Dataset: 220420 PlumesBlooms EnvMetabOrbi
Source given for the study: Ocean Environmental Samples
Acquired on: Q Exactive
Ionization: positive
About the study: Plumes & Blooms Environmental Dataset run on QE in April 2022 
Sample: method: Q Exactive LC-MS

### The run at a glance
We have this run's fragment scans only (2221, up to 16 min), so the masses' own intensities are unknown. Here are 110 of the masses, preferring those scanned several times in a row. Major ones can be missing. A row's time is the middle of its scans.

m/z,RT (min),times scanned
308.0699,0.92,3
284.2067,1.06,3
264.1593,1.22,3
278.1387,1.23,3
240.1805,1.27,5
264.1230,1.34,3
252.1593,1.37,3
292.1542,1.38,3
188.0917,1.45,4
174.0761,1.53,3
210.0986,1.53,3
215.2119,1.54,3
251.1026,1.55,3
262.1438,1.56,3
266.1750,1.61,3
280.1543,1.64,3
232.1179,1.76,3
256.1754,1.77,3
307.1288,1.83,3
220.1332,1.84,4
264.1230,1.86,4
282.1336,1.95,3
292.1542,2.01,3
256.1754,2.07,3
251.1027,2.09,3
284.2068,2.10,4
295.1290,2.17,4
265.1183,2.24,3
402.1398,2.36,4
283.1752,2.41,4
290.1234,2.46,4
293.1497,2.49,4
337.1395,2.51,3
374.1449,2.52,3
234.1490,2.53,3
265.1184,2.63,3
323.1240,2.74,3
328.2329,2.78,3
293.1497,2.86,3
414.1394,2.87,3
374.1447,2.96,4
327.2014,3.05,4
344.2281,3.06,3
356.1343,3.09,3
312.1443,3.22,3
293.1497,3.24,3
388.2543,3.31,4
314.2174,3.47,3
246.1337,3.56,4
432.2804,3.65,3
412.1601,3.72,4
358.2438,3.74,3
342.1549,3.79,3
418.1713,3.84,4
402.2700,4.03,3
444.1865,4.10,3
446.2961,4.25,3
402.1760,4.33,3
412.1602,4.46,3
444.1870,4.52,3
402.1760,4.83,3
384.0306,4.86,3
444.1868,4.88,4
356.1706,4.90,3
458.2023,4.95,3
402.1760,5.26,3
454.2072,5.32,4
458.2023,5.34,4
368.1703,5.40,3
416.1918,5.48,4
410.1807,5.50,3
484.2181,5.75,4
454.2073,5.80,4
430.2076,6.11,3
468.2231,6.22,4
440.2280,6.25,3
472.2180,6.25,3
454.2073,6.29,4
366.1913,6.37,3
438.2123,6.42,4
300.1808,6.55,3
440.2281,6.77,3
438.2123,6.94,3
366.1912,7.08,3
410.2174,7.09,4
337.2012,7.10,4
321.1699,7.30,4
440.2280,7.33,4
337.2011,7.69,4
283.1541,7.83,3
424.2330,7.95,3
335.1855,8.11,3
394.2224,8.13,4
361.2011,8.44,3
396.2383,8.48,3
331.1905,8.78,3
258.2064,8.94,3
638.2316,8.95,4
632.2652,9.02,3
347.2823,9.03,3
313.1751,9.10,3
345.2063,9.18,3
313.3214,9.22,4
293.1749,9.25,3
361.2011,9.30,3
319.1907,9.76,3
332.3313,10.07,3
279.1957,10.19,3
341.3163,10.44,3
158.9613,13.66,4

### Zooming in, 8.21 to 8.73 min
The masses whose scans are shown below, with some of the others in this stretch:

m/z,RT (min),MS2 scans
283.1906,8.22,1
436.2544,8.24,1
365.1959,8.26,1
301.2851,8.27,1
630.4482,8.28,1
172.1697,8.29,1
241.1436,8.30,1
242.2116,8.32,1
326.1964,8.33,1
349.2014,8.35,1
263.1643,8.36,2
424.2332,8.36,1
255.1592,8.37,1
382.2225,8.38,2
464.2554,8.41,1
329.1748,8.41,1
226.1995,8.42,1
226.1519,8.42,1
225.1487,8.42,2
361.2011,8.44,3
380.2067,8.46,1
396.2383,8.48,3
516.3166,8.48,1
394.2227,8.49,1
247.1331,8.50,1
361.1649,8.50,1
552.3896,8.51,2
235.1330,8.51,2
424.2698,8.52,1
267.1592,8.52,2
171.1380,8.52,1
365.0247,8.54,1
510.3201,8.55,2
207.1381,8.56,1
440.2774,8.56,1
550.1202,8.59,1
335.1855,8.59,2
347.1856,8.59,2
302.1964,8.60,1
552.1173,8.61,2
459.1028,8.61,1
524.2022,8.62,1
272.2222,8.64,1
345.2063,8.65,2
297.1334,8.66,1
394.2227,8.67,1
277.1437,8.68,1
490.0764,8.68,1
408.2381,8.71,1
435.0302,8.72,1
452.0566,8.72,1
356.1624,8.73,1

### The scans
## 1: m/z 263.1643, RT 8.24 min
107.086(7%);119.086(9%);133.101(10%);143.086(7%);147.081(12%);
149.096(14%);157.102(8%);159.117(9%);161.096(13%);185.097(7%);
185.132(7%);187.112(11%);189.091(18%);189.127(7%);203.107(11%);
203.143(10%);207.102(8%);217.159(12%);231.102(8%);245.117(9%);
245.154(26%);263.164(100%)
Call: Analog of Damsin (C=C1C(=O)OC2C1CCC(C)C1CCC(=O)C12C); mass difference +14.0157, +CH2. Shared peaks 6, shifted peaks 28. Ion C16H23O3+, neutral C16H22O3. Treat the relationship as a lead only.
Peaks: m/z 107.086 C8H11+ | m/z 119.086 C9H11+ | m/z 133.101 C10H13+ | m/z 143.086 C11H11+ | m/z 147.081 C10H11O+ | m/z 149.096 C10H13O+ | m/z 157.102 C12H13+ | m/z 159.117 C12H15+ | m/z 161.096 C11H13O+ | m/z 185.097 C13H13O+ | m/z 185.132 C14H17+ loss of C2H6O3 | m/z 187.112 C13H15O+ loss of C3H8O2 | m/z 189.091 C12H13O2+ loss of C4H10O | m/z 189.127 C13H17O+ loss of C3H6O2 | m/z 203.107 C13H15O2+ loss of C3H8O | m/z 203.143 C14H19O+ loss of C2H4O2 | m/z 217.159 C15H21O+ loss of CH2O2 | m/z 245.154 C16H21O2+ loss of H2O | m/z 263.164 precursor

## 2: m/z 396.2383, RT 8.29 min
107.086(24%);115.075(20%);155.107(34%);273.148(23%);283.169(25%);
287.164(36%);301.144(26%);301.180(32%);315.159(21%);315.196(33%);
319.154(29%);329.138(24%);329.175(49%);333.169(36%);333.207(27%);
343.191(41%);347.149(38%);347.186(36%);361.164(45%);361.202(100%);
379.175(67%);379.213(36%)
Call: Likely formula C21H30O6 ([M+NH4]+, ion C21H34NO6+).
Peaks: m/z 107.086 C8H11+ | m/z 115.075 C6H11O2+ | m/z 155.107 C9H15O2+ | m/z 283.169 C19H23O2+ | m/z 287.164 C18H23O3+ | m/z 301.144 C18H21O4+ | m/z 301.180 C19H25O3+ | m/z 315.159 C19H23O4+ | m/z 315.196 C20H27O3+ | m/z 319.154 C18H23O5+ | m/z 329.175 C20H25O4+ | m/z 333.169 C19H25O5+ | m/z 333.207 C20H29O4+ loss of CH5NO2 | m/z 343.191 C21H27O4+ loss of 2 H2O + NH3 | m/z 347.186 C20H27O5+ | m/z 361.202 C21H29O5+ loss of H2O + NH3

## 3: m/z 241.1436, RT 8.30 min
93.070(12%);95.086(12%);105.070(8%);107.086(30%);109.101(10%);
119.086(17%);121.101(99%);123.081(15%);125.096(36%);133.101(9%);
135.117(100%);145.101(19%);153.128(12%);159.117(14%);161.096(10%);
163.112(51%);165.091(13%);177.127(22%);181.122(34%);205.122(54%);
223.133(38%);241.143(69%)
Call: Likely formula C13H20O4 ([M+H]+, ion C13H21O4+).
Peaks: m/z 93.070 C7H9+ | m/z 95.086 C7H11+ | m/z 105.070 C8H9+ | m/z 107.086 C8H11+ | m/z 109.101 C8H13+ | m/z 119.086 C9H11+ | m/z 121.101 C9H13+ | m/z 123.081 C8H11O+ | m/z 125.096 C8H13O+ | m/z 133.101 C10H13+ | m/z 135.117 C10H15+ | m/z 145.101 C11H13+ | m/z 153.128 C10H17O+ loss of C3H4O3 | m/z 159.117 C12H15+ | m/z 161.096 C11H13O+ | m/z 163.112 C11H15O+ loss of C2H6O3 | m/z 165.091 C10H13O2+ loss of C3H8O2 | m/z 177.127 C12H17O+ loss of CH2O2 + H2O | m/z 181.122 C11H17O2+ loss of C2H4O2 | m/z 205.122 C13H17O2+ loss of 2 H2O | m/z 223.133 C13H19O3+ loss of H2O | m/z 241.143 precursor

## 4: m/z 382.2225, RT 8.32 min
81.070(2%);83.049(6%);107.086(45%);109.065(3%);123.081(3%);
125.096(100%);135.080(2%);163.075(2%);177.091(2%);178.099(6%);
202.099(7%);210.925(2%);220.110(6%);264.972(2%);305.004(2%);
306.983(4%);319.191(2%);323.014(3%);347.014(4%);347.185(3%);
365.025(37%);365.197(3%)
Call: Likely formula C20H28O6 ([M+NH4]+, ion C20H32NO6+).
Peaks: m/z 83.049 C5H7O+ | m/z 107.086 C8H11+ | m/z 125.096 C8H13O+

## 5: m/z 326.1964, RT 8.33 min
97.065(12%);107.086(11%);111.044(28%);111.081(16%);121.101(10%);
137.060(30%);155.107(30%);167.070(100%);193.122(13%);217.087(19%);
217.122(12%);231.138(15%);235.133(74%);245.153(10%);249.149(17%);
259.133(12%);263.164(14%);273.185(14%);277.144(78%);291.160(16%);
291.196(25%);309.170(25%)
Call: Ion formula C17H28NO5+; adduct and structure open.
Peaks: m/z 97.065 C6H9O+ | m/z 107.086 C8H11+ | m/z 111.044 C6H7O2+ | m/z 111.081 C7H11O+ | m/z 121.101 C9H13+ | m/z 137.060 C8H9O2+ | m/z 155.107 C9H15O2+ | m/z 167.070 C9H11O3+ | m/z 193.122 C12H17O2+ | m/z 217.122 C14H17O2+ | m/z 231.138 C15H19O2+ | m/z 235.133 C14H19O3+ loss of C3H9NO2 | m/z 245.153 C16H21O2+ | m/z 249.149 C15H21O3+ loss of C2H7NO2 | m/z 259.133 C16H19O3+ | m/z 263.164 C16H23O3+ loss of CH5NO2 | m/z 277.144 C16H21O4+ | m/z 291.160 C17H23O4+ loss of H2O + NH3 | m/z 309.170 C17H25O5+ loss of NH3

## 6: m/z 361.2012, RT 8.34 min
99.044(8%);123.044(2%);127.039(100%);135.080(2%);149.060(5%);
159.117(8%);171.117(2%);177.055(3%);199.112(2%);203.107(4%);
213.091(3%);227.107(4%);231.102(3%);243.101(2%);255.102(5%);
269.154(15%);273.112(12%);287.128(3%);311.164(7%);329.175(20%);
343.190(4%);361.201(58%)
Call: Appears at about the same time as scan 2, and together they fit one molecule, C21H30O6, as [M+NH4]+ there and [M+H-H2O]+ here. That would make the ion C21H29O5+.
Peaks: m/z 99.044 C5H7O2+ | m/z 127.039 C6H7O3+ | m/z 149.060 C9H9O2+ | m/z 159.117 C12H15+ | m/z 227.107 C15H15O2+ | m/z 269.154 C18H21O2+ loss of C3H8O3 | m/z 273.112 C16H17O4+ loss of C5H12O | m/z 311.164 C20H23O3+ | m/z 329.175 C20H25O4+ loss of CH4O | m/z 361.201 precursor

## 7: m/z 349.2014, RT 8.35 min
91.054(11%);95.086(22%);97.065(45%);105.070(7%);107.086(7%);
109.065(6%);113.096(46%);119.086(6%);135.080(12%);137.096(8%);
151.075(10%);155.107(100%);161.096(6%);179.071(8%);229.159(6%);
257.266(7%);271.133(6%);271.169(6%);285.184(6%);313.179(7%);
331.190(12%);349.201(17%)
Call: Ion formula C20H29O5+; adduct and structure open.
Peaks: m/z 91.054 C7H7+ | m/z 95.086 C7H11+ | m/z 97.065 C6H9O+ | m/z 105.070 C8H9+ | m/z 107.086 C8H11+ | m/z 109.065 C7H9O+ | m/z 113.096 C7H13O+ | m/z 119.086 C9H11+ | m/z 135.080 C9H11O+ | m/z 137.096 C9H13O+ | m/z 151.075 C9H11O2+ | m/z 155.107 C9H15O2+ | m/z 161.096 C11H13O+ | m/z 179.071 C10H11O3+ | m/z 229.159 C16H21O+ | m/z 271.133 C17H19O3+ | m/z 271.169 C18H23O2+ loss of C2H6O3 | m/z 285.184 C19H25O2+ loss of CH2O2 + H2O | m/z 313.179 C20H25O3+ loss of 2 H2O | m/z 331.190 C20H27O4+ loss of H2O | m/z 349.201 precursor

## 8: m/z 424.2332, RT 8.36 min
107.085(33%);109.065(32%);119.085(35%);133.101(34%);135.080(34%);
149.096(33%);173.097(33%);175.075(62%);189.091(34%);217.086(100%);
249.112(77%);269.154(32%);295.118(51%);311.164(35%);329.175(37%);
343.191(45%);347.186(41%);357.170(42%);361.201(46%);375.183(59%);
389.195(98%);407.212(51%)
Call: Likely formula C22H30O7 ([M+NH4]+, ion C22H34NO7+).
Peaks: m/z 107.085 C8H11+ | m/z 109.065 C7H9O+ | m/z 119.085 C9H11+ | m/z 133.101 C10H13+ | m/z 135.080 C9H11O+ | m/z 149.096 C10H13O+ | m/z 173.097 C12H13O+ | m/z 175.075 C11H11O2+ | m/z 189.091 C12H13O2+ | m/z 217.086 C13H13O3+ | m/z 249.112 C14H17O4+ | m/z 295.118 C15H19O6+ | m/z 311.164 C20H23O3+ | m/z 329.175 C20H25O4+ | m/z 343.191 C21H27O4+ | m/z 347.186 C20H27O5+ loss of C2H7NO2 | m/z 357.170 C21H25O5+ | m/z 361.201 C21H29O5+ loss of CH5NO2 | m/z 389.195 C22H29O6+ loss of H2O + NH3

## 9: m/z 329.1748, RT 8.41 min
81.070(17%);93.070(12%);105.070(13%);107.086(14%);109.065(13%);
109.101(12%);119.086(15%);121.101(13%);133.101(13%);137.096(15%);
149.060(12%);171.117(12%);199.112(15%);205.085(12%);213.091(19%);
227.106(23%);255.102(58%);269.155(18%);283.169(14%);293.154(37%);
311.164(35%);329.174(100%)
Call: Ion formula C20H25O4+; adduct and structure open.
Peaks: m/z 81.070 C6H9+ | m/z 93.070 C7H9+ | m/z 105.070 C8H9+ | m/z 107.086 C8H11+ | m/z 109.065 C7H9O+ | m/z 109.101 C8H13+ | m/z 119.086 C9H11+ | m/z 121.101 C9H13+ | m/z 133.101 C10H13+ | m/z 137.096 C9H13O+ | m/z 149.060 C9H9O2+ | m/z 171.117 C13H15+ | m/z 199.112 C14H15O+ | m/z 205.085 C12H13O3+ | m/z 213.091 C14H13O2+ | m/z 227.106 C15H15O2+ | m/z 255.102 C16H15O3+ loss of C4H10O | m/z 283.169 C19H23O2+ loss of CH2O2 | m/z 293.154 C20H21O2+ loss of 2 H2O | m/z 311.164 C20H23O3+ loss of H2O | m/z 329.174 precursor

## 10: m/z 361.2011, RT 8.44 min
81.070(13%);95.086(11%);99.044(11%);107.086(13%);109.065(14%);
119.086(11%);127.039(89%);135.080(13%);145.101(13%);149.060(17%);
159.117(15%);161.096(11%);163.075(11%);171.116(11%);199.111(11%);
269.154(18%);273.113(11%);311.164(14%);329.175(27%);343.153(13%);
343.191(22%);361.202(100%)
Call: Appears at about the same time as scan 2, and together they fit one molecule, C21H30O6, as [M+NH4]+ there and [M+H-H2O]+ here. The ion is then C21H29O5+.
Peaks: m/z 81.070 C6H9+ | m/z 95.086 C7H11+ | m/z 99.044 C5H7O2+ | m/z 107.086 C8H11+ | m/z 109.065 C7H9O+ | m/z 119.086 C9H11+ | m/z 127.039 C6H7O3+ | m/z 135.080 C9H11O+ | m/z 145.101 C11H13+ | m/z 149.060 C9H9O2+ | m/z 159.117 C12H15+ | m/z 161.096 C11H13O+ | m/z 163.075 C10H11O2+ | m/z 171.116 C13H15+ | m/z 199.111 C14H15O+ | m/z 269.154 C18H21O2+ loss of C3H8O3 | m/z 273.113 C16H17O4+ loss of C5H12O | m/z 311.164 C20H23O3+ | m/z 329.175 C20H25O4+ loss of CH4O | m/z 343.191 C21H27O4+ loss of H2O | m/z 361.202 precursor

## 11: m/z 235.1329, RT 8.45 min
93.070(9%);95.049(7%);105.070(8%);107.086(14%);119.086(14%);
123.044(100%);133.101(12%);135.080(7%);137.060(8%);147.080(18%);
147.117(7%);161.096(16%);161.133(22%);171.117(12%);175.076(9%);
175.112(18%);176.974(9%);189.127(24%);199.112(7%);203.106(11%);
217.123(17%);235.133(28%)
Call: Ion formula C14H19O3+; adduct and structure open.
Peaks: m/z 93.070 C7H9+ | m/z 95.049 C6H7O+ | m/z 105.070 C8H9+ | m/z 107.086 C8H11+ | m/z 119.086 C9H11+ | m/z 123.044 C7H7O2+ | m/z 133.101 C10H13+ | m/z 135.080 C9H11O+ | m/z 137.060 C8H9O2+ loss of C6H10O | m/z 147.080 C10H11O+ loss of C4H8O2 | m/z 147.117 C11H15+ loss of C3H4O3 | m/z 161.096 C11H13O+ loss of C3H6O2 | m/z 161.133 C12H17+ loss of C2H2O3 | m/z 171.117 C13H15+ loss of CH2O2 + H2O | m/z 175.076 C11H11O2+ loss of C3H8O | m/z 175.112 C12H15O+ loss of C2H4O2 | m/z 189.127 C13H17O+ loss of CH2O2 | m/z 199.112 C14H15O+ loss of 2 H2O | m/z 203.106 C13H15O2+ loss of CH4O | m/z 217.123 C14H17O2+ loss of H2O | m/z 235.133 precursor

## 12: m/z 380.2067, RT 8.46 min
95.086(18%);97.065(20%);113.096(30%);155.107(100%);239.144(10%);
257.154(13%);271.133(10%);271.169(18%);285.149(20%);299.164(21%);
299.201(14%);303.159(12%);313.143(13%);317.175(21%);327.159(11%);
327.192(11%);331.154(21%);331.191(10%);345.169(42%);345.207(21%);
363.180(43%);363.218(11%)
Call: Likely formula C20H26O6 ([M+NH4]+, ion C20H30NO6+).
Peaks: m/z 95.086 C7H11+ | m/z 97.065 C6H9O+ | m/z 113.096 C7H13O+ | m/z 155.107 C9H15O2+ | m/z 239.144 C17H19O+ | m/z 257.154 C17H21O2+ | m/z 271.133 C17H19O3+ | m/z 271.169 C18H23O2+ | m/z 285.149 C18H21O3+ | m/z 299.164 C19H23O3+ | m/z 303.159 C18H23O4+ loss of C2H7NO2 | m/z 313.143 C19H21O4+ | m/z 317.175 C19H25O4+ loss of CH5NO2 | m/z 327.159 C20H23O4+ loss of 2 H2O + NH3 | m/z 331.154 C19H23O5+ | m/z 345.169 C20H25O5+ loss of H2O + NH3 | m/z 363.180 C20H27O6+ loss of NH3

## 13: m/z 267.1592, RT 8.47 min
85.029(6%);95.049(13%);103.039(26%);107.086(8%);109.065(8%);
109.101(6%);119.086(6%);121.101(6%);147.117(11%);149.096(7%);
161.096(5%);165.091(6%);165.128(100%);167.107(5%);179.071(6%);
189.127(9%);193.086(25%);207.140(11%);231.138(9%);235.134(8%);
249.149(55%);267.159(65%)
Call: Ion formula C15H23O4+; adduct and structure open.
Peaks: m/z 85.029 C4H5O2+ | m/z 95.049 C6H7O+ | m/z 103.039 C4H7O3+ | m/z 107.086 C8H11+ | m/z 109.065 C7H9O+ | m/z 109.101 C8H13+ | m/z 119.086 C9H11+ | m/z 121.101 C9H13+ | m/z 147.117 C11H15+ | m/z 149.096 C10H13O+ | m/z 161.096 C11H13O+ | m/z 165.091 C10H13O2+ | m/z 165.128 C11H17O+ | m/z 167.107 C10H15O2+ | m/z 179.071 C10H11O3+ loss of C5H12O | m/z 189.127 C13H17O+ loss of C2H6O3 | m/z 193.086 C11H13O3+ loss of C4H10O | m/z 231.138 C15H19O2+ loss of 2 H2O | m/z 235.134 C14H19O3+ loss of CH4O | m/z 249.149 C15H21O3+ loss of H2O | m/z 267.159 precursor

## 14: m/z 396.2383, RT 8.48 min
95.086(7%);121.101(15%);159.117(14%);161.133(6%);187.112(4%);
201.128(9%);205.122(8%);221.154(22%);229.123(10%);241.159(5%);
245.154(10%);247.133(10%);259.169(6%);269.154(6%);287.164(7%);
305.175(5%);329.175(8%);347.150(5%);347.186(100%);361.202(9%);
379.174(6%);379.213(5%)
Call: Likely formula C21H30O6 ([M+NH4]+, ion C21H34NO6+).
Peaks: m/z 95.086 C7H11+ | m/z 121.101 C9H13+ | m/z 159.117 C12H15+ | m/z 161.133 C12H17+ | m/z 187.112 C13H15O+ | m/z 201.128 C14H17O+ | m/z 205.122 C13H17O2+ | m/z 221.154 C14H21O2+ | m/z 245.154 C16H21O2+ | m/z 247.133 C15H19O3+ | m/z 259.169 C17H23O2+ | m/z 269.154 C18H21O2+ | m/z 287.164 C18H23O3+ | m/z 305.175 C18H25O4+ loss of C3H9NO2 | m/z 329.175 C20H25O4+ | m/z 347.186 C20H27O5+ | m/z 361.202 C21H29O5+ loss of H2O + NH3 | m/z 379.213 C21H31O6+ loss of NH3

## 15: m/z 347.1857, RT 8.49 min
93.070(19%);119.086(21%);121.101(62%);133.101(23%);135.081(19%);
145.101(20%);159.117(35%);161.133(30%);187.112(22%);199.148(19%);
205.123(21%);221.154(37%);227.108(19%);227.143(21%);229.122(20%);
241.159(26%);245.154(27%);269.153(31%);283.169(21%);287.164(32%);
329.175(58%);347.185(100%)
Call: Ion formula C20H27O5+; adduct and structure open.
Peaks: m/z 93.070 C7H9+ | m/z 119.086 C9H11+ | m/z 121.101 C9H13+ | m/z 133.101 C10H13+ | m/z 135.081 C9H11O+ | m/z 145.101 C11H13+ | m/z 159.117 C12H15+ | m/z 161.133 C12H17+ | m/z 187.112 C13H15O+ | m/z 199.148 C15H19+ | m/z 205.123 C13H17O2+ | m/z 221.154 C14H21O2+ | m/z 227.143 C16H19O+ | m/z 229.122 C15H17O2+ | m/z 241.159 C17H21O+ | m/z 245.154 C16H21O2+ | m/z 269.153 C18H21O2+ loss of C2H6O3 | m/z 283.169 C19H23O2+ loss of CH2O2 + H2O | m/z 287.164 C18H23O3+ loss of C2H4O2 | m/z 329.175 C20H25O4+ loss of H2O | m/z 347.185 precursor

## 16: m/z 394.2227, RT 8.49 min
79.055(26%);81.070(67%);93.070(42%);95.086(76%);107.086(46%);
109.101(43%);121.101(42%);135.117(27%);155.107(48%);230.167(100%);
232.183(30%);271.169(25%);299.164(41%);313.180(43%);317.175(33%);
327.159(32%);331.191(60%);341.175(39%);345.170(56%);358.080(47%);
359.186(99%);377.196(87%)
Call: Likely formula C21H28O6 ([M+NH4]+, ion C21H32NO6+).
Peaks: m/z 79.055 C6H7+ | m/z 81.070 C6H9+ | m/z 93.070 C7H9+ | m/z 95.086 C7H11+ | m/z 107.086 C8H11+ | m/z 109.101 C8H13+ | m/z 121.101 C9H13+ | m/z 135.117 C10H15+ | m/z 155.107 C9H15O2+ | m/z 230.167 C16H22O+• | m/z 271.169 C18H23O2+ | m/z 299.164 C19H23O3+ | m/z 313.180 C20H25O3+ | m/z 317.175 C19H25O4+ loss of C2H7NO2 | m/z 327.159 C20H23O4+ | m/z 331.191 C20H27O4+ loss of CH5NO2 | m/z 341.175 C21H25O4+ loss of 2 H2O + NH3 | m/z 345.170 C20H25O5+ | m/z 359.186 C21H27O5+ loss of H2O + NH3 | m/z 377.196 C21H29O6+ loss of NH3

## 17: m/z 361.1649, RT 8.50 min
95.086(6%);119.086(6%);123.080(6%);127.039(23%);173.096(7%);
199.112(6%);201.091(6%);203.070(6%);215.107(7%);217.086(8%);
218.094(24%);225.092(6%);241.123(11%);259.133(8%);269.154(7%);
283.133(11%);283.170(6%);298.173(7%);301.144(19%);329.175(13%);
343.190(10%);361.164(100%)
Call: Ion formula C20H25O6+; adduct and structure open.
Peaks: m/z 95.086 C7H11+ | m/z 119.086 C9H11+ | m/z 123.080 C8H11O+ | m/z 127.039 C6H7O3+ | m/z 173.096 C12H13O+ | m/z 199.112 C14H15O+ | m/z 201.091 C13H13O2+ | m/z 203.070 C12H11O3+ | m/z 215.107 C14H15O2+ | m/z 217.086 C13H13O3+ | m/z 218.094 C13H14O3+• | m/z 225.092 C15H13O2+ | m/z 241.123 C16H17O2+ | m/z 259.133 C16H19O3+ | m/z 269.154 C18H21O2+ loss of C2H4O4 | m/z 283.133 C18H19O3+ loss of C2H6O3 | m/z 283.170 C19H23O2+ loss of CH2O4 | m/z 301.144 C18H21O4+ loss of C2H4O2 | m/z 361.164 precursor

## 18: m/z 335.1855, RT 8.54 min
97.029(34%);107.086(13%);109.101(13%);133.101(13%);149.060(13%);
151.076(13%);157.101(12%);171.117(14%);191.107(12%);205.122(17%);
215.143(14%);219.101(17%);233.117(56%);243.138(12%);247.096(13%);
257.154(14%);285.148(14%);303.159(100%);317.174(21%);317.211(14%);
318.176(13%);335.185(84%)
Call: Ion formula C19H27O5+; adduct and structure open.
Peaks: m/z 97.029 C5H5O2+ | m/z 107.086 C8H11+ | m/z 109.101 C8H13+ | m/z 133.101 C10H13+ | m/z 149.060 C9H9O2+ | m/z 151.076 C9H11O2+ | m/z 157.101 C12H13+ | m/z 171.117 C13H15+ | m/z 191.107 C12H15O2+ | m/z 205.122 C13H17O2+ | m/z 215.143 C15H19O+ | m/z 219.101 C13H15O3+ | m/z 233.117 C14H17O3+ | m/z 243.138 C16H19O2+ loss of C3H8O3 | m/z 247.096 C14H15O4+ loss of C5H12O | m/z 257.154 C17H21O2+ loss of C2H6O3 | m/z 285.148 C18H21O3+ | m/z 303.159 C18H23O4+ loss of CH4O | m/z 317.174 C19H25O4+ loss of H2O | m/z 335.185 precursor

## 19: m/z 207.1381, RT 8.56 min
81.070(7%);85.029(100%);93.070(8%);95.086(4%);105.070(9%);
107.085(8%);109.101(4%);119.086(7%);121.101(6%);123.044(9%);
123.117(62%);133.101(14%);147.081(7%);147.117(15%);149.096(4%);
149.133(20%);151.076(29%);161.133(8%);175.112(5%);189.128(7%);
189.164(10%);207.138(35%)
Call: Ion formula C13H19O2+; adduct and structure open.
Peaks: m/z 81.070 C6H9+ | m/z 85.029 C4H5O2+ | m/z 93.070 C7H9+ | m/z 95.086 C7H11+ | m/z 105.070 C8H9+ | m/z 107.085 C8H11+ | m/z 119.086 C9H11+ loss of C4H8O2 | m/z 121.101 C9H13+ loss of C4H6O2 | m/z 123.044 C7H7O2+ loss of C6H12 | m/z 123.117 C9H15+ loss of C4H4O2 | m/z 133.101 C10H13+ loss of C3H6O2 | m/z 147.081 C10H11O+ loss of C3H8O | m/z 147.117 C11H15+ loss of C2H4O2 | m/z 149.133 C11H17+ loss of C2H2O2 | m/z 151.076 C9H11O2+ loss of C4H8 | m/z 161.133 C12H17+ loss of CH2O2 | m/z 175.112 C12H15O+ loss of CH4O | m/z 189.128 C13H17O+ loss of H2O | m/z 207.138 precursor

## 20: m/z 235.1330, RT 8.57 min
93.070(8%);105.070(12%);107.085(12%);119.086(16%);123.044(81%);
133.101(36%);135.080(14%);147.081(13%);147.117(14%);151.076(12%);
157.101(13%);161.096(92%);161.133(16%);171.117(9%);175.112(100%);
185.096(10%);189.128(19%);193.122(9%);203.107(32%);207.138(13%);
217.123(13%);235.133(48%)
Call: Ion formula C14H19O3+; adduct and structure open.
Peaks: m/z 93.070 C7H9+ | m/z 105.070 C8H9+ | m/z 107.085 C8H11+ | m/z 119.086 C9H11+ | m/z 123.044 C7H7O2+ | m/z 133.101 C10H13+ | m/z 135.080 C9H11O+ | m/z 147.081 C10H11O+ loss of C4H8O2 | m/z 147.117 C11H15+ loss of C3H4O3 | m/z 151.076 C9H11O2+ loss of C5H8O | m/z 157.101 C12H13+ loss of C2H6O3 | m/z 161.096 C11H13O+ loss of C3H6O2 | m/z 161.133 C12H17+ loss of C2H2O3 | m/z 171.117 C13H15+ loss of CH2O2 + H2O | m/z 175.112 C12H15O+ loss of C2H4O2 | m/z 185.096 C13H13O+ | m/z 189.128 C13H17O+ loss of CH2O2 | m/z 193.122 C12H17O2+ loss of C2H2O | m/z 203.107 C13H15O2+ loss of CH4O | m/z 207.138 C13H19O2+ loss of CO | m/z 217.123 C14H17O2+ loss of H2O | m/z 235.133 precursor

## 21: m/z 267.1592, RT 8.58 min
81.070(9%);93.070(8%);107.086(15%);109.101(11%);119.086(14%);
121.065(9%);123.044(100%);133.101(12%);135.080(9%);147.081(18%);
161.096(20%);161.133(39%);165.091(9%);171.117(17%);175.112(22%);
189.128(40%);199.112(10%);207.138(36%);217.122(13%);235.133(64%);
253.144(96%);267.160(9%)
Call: Ion formula C15H23O4+; adduct and structure open.
Peaks: m/z 81.070 C6H9+ | m/z 93.070 C7H9+ | m/z 107.086 C8H11+ | m/z 109.101 C8H13+ | m/z 119.086 C9H11+ | m/z 121.065 C8H9O+ | m/z 123.044 C7H7O2+ | m/z 133.101 C10H13+ | m/z 135.080 C9H11O+ | m/z 147.081 C10H11O+ | m/z 161.096 C11H13O+ | m/z 161.133 C12H17+ | m/z 165.091 C10H13O2+ | m/z 171.117 C13H15+ | m/z 175.112 C12H15O+ loss of C3H8O3 | m/z 189.128 C13H17O+ loss of C2H6O3 | m/z 199.112 C14H15O+ | m/z 207.138 C13H19O2+ loss of C2H4O2 | m/z 217.122 C14H17O2+ | m/z 235.133 C14H19O3+ loss of CH4O | m/z 253.144 C14H21O4+ loss of CH2 | m/z 267.160 precursor

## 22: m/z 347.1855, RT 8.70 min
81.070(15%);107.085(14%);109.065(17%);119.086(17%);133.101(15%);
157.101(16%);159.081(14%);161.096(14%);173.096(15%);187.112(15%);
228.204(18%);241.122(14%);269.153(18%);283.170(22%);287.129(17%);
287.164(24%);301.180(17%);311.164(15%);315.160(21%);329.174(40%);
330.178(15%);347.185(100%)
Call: Ion formula C20H27O5+; adduct and structure open.
Peaks: m/z 81.070 C6H9+ | m/z 107.085 C8H11+ | m/z 109.065 C7H9O+ | m/z 119.086 C9H11+ | m/z 133.101 C10H13+ | m/z 157.101 C12H13+ | m/z 159.081 C11H11O+ | m/z 161.096 C11H13O+ | m/z 173.096 C12H13O+ | m/z 187.112 C13H15O+ | m/z 241.122 C16H17O2+ | m/z 269.153 C18H21O2+ loss of C2H6O3 | m/z 283.170 C19H23O2+ loss of CH2O2 + H2O | m/z 287.129 C17H19O4+ loss of C3H8O | m/z 287.164 C18H23O3+ loss of C2H4O2 | m/z 301.180 C19H25O3+ loss of CH2O2 | m/z 311.164 C20H23O3+ loss of 2 H2O | m/z 315.160 C19H23O4+ loss of CH4O | m/z 329.174 C20H25O4+ loss of H2O | m/z 347.185 precursor

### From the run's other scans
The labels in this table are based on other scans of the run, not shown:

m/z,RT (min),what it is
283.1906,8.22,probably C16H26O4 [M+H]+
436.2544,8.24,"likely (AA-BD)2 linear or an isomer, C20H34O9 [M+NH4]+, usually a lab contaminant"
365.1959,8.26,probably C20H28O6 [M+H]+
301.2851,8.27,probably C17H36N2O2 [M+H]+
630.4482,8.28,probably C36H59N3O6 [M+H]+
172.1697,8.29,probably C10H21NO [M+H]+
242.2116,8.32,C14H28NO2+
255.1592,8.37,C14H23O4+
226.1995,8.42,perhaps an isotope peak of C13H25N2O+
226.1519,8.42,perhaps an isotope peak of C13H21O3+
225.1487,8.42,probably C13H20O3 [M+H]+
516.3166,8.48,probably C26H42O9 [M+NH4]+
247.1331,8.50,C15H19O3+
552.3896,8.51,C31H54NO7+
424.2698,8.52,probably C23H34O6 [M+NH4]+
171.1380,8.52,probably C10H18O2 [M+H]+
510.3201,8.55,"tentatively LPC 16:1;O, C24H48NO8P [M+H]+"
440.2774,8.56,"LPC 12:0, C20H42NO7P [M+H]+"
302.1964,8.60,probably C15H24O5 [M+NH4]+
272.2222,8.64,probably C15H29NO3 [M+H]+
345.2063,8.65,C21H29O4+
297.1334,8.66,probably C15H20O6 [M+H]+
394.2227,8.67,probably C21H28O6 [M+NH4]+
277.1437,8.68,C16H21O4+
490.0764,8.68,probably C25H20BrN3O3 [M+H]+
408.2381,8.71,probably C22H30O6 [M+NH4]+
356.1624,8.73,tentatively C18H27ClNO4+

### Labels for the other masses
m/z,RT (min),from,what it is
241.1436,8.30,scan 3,probably C13H20O4 [M+H]+
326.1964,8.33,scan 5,C17H28NO5+
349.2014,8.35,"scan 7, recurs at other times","C20H29O5+ (perhaps background, or a peak's tail)"
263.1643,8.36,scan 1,C16H23O3+
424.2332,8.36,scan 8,probably C22H30O7 [M+NH4]+
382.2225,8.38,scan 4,probably C20H28O6 [M+NH4]+
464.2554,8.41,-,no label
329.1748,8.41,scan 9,C20H25O4+
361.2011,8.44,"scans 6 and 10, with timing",probably [M+H-H2O]+ of the molecule that gives 396.2383 (C21H30O6)
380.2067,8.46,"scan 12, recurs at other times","probably C20H26O6 [M+NH4]+ (perhaps background, or a peak's tail)"
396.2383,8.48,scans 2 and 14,probably C21H30O6 [M+NH4]+
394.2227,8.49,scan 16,probably C21H28O6 [M+NH4]+
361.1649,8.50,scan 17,C20H25O6+
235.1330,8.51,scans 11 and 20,C14H19O3+
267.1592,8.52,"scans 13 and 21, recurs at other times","C15H23O4+ (perhaps background, or a peak's tail)"
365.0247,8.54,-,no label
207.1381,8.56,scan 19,C13H19O2+
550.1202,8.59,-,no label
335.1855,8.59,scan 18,C19H27O5+
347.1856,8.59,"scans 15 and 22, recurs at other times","C20H27O5+ (perhaps background, or a peak's tail)"
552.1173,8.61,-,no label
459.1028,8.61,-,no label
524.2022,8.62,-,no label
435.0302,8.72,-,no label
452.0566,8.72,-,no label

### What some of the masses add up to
- At 8.48 min, 2 masses probably come from one molecule, C21H30O6: 396.2383 [M+NH4]+ and 361.2011 [M+H-H2O]+.